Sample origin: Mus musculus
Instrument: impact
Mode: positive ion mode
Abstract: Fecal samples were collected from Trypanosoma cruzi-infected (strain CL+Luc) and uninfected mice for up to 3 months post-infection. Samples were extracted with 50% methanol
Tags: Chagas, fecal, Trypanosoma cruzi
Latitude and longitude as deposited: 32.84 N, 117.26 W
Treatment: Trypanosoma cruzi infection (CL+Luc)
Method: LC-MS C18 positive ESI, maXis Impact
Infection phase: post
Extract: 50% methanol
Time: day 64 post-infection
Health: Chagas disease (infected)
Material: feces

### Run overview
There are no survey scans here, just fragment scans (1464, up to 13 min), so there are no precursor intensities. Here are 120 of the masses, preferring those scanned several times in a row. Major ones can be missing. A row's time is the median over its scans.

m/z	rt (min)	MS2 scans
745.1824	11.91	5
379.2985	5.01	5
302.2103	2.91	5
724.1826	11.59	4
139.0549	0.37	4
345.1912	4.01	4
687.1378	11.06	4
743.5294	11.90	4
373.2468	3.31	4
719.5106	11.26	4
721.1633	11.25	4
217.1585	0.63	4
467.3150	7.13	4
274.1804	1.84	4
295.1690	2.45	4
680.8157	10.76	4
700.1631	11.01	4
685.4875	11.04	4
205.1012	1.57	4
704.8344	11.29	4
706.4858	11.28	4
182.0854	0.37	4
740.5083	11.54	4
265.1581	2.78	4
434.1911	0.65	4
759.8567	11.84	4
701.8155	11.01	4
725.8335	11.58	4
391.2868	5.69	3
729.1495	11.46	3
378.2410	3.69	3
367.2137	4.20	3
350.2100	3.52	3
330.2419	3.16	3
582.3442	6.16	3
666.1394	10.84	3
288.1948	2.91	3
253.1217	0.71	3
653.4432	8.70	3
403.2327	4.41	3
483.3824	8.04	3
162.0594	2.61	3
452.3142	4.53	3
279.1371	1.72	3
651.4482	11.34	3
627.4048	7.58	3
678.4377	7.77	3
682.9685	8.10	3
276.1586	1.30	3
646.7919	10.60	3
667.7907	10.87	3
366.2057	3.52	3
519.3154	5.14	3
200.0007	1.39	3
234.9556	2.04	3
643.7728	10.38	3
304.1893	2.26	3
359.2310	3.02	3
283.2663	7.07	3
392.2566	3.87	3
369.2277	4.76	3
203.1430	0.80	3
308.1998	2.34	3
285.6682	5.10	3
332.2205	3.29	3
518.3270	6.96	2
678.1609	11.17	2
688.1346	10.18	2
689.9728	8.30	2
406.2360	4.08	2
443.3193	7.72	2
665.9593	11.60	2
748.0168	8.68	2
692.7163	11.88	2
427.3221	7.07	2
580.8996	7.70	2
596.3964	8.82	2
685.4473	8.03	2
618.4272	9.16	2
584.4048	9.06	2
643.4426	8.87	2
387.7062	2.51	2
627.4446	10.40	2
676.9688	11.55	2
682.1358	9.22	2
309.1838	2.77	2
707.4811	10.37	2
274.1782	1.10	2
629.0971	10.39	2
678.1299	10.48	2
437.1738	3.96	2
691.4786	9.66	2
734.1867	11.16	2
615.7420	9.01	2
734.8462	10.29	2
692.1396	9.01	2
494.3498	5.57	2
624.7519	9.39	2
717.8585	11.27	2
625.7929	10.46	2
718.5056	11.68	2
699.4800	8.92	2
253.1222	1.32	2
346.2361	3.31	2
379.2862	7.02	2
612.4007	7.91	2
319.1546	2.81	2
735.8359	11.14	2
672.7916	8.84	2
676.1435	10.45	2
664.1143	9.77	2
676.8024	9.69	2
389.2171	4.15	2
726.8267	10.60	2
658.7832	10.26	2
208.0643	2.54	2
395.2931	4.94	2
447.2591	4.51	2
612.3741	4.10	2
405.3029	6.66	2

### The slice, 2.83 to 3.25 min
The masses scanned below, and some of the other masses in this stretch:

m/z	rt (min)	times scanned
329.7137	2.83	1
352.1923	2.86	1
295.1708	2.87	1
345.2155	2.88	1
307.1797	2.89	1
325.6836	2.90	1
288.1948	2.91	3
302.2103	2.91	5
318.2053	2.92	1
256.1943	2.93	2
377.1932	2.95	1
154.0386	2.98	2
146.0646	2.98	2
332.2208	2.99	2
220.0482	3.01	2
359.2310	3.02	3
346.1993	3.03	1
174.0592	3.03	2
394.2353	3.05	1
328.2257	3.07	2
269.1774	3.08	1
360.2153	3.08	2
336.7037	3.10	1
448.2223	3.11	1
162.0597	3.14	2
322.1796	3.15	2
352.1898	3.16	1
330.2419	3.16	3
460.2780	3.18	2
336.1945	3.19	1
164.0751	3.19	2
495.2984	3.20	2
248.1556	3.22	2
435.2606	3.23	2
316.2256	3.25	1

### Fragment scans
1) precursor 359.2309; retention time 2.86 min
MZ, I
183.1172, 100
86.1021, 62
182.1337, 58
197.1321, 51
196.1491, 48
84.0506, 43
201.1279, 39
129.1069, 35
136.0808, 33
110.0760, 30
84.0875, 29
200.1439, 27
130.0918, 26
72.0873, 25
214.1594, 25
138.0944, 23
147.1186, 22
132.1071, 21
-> Best ion formula, uncertain: C16H31N4O5+. This scan alone may not settle the call. Some main peaks are unassigned, so the spectrum may be mixed.

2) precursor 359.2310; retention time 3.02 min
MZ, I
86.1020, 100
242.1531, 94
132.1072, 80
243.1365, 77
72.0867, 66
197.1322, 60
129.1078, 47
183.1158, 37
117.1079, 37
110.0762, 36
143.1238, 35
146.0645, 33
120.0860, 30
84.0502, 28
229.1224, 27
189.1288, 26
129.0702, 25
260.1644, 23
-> Ion formula C16H31N4O5+; adduct and structure open. This scan alone may not settle the call. Some main peaks are unassigned, so the spectrum may be mixed.

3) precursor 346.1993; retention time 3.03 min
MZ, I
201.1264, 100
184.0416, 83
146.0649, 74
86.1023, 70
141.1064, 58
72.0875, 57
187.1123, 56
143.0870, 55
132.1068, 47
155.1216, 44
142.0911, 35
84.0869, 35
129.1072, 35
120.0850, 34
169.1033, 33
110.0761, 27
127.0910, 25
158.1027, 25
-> Best ion formula, uncertain: C15H28N3O6+. This scan alone may not settle the call. Some main peaks are unassigned, so the spectrum may be mixed.

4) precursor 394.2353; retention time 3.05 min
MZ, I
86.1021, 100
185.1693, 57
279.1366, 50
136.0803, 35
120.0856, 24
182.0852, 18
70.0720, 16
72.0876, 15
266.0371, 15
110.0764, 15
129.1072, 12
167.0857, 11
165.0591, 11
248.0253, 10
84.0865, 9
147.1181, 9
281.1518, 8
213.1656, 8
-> Best ion formula, uncertain: C20H32N3O5+. This scan alone may not settle the call. Some main peaks are unassigned, so the spectrum may be mixed.

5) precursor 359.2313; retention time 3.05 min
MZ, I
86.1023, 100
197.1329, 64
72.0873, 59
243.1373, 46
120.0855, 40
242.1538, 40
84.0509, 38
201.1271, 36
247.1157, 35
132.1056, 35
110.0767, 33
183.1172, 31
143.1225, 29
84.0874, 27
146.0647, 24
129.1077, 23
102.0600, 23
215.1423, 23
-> Best ion formula, uncertain: C16H31N4O5+. This scan alone may not settle the call. Some main peaks are unassigned, so the spectrum may be mixed.

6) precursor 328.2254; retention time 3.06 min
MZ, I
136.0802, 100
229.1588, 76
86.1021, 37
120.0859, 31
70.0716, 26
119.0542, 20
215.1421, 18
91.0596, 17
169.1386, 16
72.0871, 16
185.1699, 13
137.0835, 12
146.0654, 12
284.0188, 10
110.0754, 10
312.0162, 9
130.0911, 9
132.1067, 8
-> Ion formula C16H30N3O4+; adduct and structure open. This scan alone may not settle the call. Some main peaks are unassigned, so the spectrum may be mixed.

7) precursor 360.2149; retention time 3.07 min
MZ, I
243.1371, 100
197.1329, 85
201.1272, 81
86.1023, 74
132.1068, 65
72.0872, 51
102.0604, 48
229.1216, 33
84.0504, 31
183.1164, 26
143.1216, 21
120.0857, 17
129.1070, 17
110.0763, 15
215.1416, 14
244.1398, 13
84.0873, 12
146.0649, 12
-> Likely formula C16H29N3O6 ([M+H]+, ion C16H30N3O6+).

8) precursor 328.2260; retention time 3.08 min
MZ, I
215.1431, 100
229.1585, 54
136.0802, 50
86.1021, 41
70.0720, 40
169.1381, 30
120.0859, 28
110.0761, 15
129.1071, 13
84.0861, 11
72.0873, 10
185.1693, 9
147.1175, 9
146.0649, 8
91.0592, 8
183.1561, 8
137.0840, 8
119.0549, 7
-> Best ion formula, uncertain: C16H30N3O4+. Some main peaks are unassigned, so the spectrum may be mixed.

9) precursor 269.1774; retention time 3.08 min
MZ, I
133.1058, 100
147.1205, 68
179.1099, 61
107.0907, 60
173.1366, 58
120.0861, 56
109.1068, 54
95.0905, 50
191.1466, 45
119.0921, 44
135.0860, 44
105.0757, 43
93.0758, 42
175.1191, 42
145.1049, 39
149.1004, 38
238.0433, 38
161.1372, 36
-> Best ion formula, uncertain: C15H25O4+. This scan alone may not settle the call. Some main peaks are unassigned, so the spectrum may be mixed.

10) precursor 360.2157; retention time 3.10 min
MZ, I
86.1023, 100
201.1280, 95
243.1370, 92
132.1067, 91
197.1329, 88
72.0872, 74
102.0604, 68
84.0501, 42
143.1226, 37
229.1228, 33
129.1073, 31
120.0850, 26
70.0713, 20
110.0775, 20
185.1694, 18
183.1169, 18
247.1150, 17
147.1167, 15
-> Likely formula C16H29N3O6 ([M+H]+, ion C16H30N3O6+). Some main peaks are unassigned, so the spectrum may be mixed.

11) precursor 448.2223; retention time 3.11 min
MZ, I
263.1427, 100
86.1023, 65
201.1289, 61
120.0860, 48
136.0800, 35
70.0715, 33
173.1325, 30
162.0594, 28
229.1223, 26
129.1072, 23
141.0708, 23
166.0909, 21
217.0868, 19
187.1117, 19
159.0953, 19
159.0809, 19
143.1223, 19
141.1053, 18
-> No confident formula. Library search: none.

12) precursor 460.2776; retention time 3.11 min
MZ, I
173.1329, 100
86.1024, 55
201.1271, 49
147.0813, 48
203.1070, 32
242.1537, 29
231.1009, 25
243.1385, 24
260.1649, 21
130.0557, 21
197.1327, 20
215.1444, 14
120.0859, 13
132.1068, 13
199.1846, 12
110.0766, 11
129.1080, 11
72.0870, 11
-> Best ion formula, uncertain: C20H38N5O7+.
Peaks: 147.0813 C10H11O+ | 173.1329 C13H17+ | 197.1327 C15H17+ | 203.1070 C13H15O2+ | 215.1444 C15H19O+ | 243.1385 C16H19O2+

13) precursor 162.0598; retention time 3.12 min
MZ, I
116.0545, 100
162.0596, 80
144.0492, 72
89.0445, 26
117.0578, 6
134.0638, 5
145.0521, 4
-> Best ion formula, uncertain: C6H12NO2S+. This scan alone may not settle the call.
Peaks: 116.0545 C5H10NS+ | 134.0638 C5H12NOS+ | 144.0492 C6H10NOS+ | 162.0596 C6H12NO2S+ (precursor)

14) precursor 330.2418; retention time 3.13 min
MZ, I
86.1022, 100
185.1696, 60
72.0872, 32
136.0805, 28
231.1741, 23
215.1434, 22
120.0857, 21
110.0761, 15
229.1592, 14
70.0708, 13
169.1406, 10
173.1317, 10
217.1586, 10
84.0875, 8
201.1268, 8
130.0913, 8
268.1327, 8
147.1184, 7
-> Best ion formula, uncertain: C16H32N3O4+. This scan alone may not settle the call. Some main peaks are unassigned, so the spectrum may be mixed.

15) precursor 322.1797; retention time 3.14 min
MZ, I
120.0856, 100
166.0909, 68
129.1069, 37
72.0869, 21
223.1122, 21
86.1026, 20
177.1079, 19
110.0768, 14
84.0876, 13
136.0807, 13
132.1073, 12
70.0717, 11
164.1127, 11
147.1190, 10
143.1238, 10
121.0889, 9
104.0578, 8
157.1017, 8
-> Best ion formula, uncertain: C16H24N3O4+. This scan alone may not settle the call. Some main peaks are unassigned, so the spectrum may be mixed.

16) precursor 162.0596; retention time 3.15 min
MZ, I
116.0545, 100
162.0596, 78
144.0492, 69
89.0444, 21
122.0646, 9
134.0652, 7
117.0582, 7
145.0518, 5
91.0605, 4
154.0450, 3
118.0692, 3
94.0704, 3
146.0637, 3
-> Ion formula C6H12NO2S+; adduct and structure open. This scan alone may not settle the call.
Peaks: 116.0545 C5H10NS+ | 134.0652 C5H12NOS+ | 144.0492 C6H10NOS+ | 162.0596 C6H12NO2S+ (precursor)

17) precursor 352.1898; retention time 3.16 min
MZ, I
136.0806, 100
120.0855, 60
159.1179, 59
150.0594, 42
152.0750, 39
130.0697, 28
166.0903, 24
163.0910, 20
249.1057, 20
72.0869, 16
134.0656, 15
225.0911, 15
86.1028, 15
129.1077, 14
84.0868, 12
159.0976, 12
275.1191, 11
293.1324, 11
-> Ion formula C17H26N3O5+; adduct and structure open. This scan alone may not settle the call. Some main peaks are unassigned, so the spectrum may be mixed.

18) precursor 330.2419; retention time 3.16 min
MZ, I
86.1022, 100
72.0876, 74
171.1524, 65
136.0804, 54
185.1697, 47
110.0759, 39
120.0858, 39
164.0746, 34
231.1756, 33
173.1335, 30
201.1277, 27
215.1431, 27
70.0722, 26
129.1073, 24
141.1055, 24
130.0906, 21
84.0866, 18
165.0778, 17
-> Best ion formula, uncertain: C16H32N3O4+. This scan alone may not settle the call. Some main peaks are unassigned, so the spectrum may be mixed.

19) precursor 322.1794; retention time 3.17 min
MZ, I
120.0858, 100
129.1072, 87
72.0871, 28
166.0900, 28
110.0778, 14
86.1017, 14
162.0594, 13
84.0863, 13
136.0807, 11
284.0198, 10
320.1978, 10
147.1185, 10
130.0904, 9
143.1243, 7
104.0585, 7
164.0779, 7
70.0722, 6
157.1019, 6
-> Likely formula C16H23N3O4 ([M+H]+, ion C16H24N3O4+). Some main peaks are unassigned, so the spectrum may be mixed.

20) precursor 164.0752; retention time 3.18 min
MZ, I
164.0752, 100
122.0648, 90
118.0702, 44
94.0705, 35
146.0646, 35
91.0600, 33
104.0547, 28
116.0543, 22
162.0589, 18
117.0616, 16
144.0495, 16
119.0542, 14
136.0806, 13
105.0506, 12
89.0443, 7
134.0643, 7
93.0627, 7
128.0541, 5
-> Best ion formula, uncertain: C6H14NO2S+. This scan alone may not settle the call.
Peaks: 104.0547 C4H10NS+ | 116.0543 C5H10NS+ | 118.0702 C5H12NS+ | 119.0542 C5H11OS+ | 122.0648 C4H12NOS+ | 128.0541 C6H10NS+ | 134.0643 C5H12NOS+ | 136.0806 C5H14NOS+ | 146.0646 C6H12NOS+ | 164.0752 C6H14NO2S+ (precursor)

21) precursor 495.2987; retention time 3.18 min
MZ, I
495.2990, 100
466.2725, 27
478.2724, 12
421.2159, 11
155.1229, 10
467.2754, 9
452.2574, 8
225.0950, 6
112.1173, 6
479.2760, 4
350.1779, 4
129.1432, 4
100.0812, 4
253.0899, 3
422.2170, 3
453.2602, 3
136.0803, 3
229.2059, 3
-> Likely formula C28H38N4O4 ([M+H]+, ion C28H39N4O4+). Class: Macrolactams.
Ranked candidates for C28H38N4O4 [M+H]+: O=C1CC2NCCCNCCCCN(CCCN1)C(=O)CCc1ccc(O)c(c1)Oc1ccc2cc1 (in silico) (0.17) | not listed (0.83)
Peaks: 350.1779 C22H24NO3+ | 421.2159 C25H29N2O4+ | 452.2574 C26H34N3O4+ | 466.2725 C27H36N3O4+ | 478.2724 C28H36N3O4+ | 495.2990 C28H39N4O4+ (precursor)

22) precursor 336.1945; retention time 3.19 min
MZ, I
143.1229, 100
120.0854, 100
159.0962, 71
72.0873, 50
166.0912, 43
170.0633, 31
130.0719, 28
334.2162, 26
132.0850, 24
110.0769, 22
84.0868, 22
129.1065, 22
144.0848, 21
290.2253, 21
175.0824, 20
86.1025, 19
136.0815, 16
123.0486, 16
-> Best ion formula, uncertain: C17H26N3O4+. Some main peaks are unassigned, so the spectrum may be mixed.

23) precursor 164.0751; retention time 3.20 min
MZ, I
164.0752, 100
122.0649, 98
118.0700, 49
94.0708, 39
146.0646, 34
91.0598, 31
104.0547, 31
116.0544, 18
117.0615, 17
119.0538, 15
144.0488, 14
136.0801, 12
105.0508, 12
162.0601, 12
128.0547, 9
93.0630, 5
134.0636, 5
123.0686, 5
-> Best ion formula, uncertain: C6H14NO2S+. This scan alone may not settle the call.
Peaks: 104.0547 C4H10NS+ | 116.0544 C5H10NS+ | 118.0700 C5H12NS+ | 119.0538 C5H11OS+ | 122.0649 C4H12NOS+ | 128.0547 C6H10NS+ | 134.0636 C5H12NOS+ | 136.0801 C5H14NOS+ | 146.0646 C6H12NOS+ | 164.0752 C6H14NO2S+ (precursor)

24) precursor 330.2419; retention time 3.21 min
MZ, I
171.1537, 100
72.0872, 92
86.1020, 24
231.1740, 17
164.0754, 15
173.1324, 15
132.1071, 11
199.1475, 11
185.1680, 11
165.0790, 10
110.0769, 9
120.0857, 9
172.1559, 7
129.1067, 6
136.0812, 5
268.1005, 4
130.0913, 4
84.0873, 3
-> Best ion formula, uncertain: C16H32N3O4+. Some main peaks are unassigned, so the spectrum may be mixed.

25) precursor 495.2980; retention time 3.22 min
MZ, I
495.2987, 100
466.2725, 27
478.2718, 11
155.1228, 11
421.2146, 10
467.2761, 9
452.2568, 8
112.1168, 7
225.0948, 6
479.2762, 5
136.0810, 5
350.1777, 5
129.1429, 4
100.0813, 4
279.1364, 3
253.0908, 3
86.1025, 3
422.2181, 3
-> Likely formula C28H38N4O4 ([M+H]+, ion C28H39N4O4+). Class: Macrolactams.
Ranked candidates for C28H38N4O4 [M+H]+: O=C1CC2NCCCNCCCCN(CCCN1)C(=O)CCc1ccc(O)c(c1)Oc1ccc2cc1 (in silico) (0.17) | not listed (0.83)
Peaks: 279.1364 C14H19N2O4+ | 350.1777 C22H24NO3+ | 421.2146 C25H29N2O4+ | 452.2568 C26H34N3O4+ | 466.2725 C27H36N3O4+ | 478.2718 C28H36N3O4+ | 495.2987 C28H39N4O4+ (precursor)

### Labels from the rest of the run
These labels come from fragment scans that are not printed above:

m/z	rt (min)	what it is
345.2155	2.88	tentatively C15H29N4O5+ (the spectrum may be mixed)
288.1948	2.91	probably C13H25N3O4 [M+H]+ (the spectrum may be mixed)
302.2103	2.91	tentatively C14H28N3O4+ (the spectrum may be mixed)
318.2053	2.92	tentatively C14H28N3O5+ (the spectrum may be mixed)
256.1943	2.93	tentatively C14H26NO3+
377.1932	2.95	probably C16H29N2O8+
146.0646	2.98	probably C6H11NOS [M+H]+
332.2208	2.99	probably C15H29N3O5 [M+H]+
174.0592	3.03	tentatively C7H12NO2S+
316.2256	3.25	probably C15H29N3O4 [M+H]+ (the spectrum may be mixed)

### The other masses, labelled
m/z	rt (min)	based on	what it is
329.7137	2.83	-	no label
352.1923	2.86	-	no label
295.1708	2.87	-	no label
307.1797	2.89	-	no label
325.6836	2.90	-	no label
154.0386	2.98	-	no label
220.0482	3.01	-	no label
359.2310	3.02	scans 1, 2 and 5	tentatively C16H31N4O5+ (the spectrum may be mixed)
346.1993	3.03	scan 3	tentatively C15H28N3O6+ (the spectrum may be mixed)
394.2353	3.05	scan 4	tentatively C20H32N3O5+ (the spectrum may be mixed)
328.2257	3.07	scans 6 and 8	probably C16H30N3O4+ (the spectrum may be mixed)
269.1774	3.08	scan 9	tentatively C15H25O4+ (the spectrum may be mixed)
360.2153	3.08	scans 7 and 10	probably C16H29N3O6 [M+H]+
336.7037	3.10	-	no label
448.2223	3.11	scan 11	no label
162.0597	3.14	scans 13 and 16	tentatively C6H12NO2S+
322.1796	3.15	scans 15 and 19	probably C16H23N3O4 [M+H]+ (the spectrum may be mixed)
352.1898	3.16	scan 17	probably C17H26N3O5+ (the spectrum may be mixed)
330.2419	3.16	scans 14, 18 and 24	tentatively C16H32N3O4+ (the spectrum may be mixed)
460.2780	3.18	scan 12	tentatively C20H38N5O7+
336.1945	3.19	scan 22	tentatively C17H26N3O4+ (the spectrum may be mixed)
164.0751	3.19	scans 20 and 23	tentatively C6H14NO2S+
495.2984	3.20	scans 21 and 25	probably C28H38N4O4 [M+H]+
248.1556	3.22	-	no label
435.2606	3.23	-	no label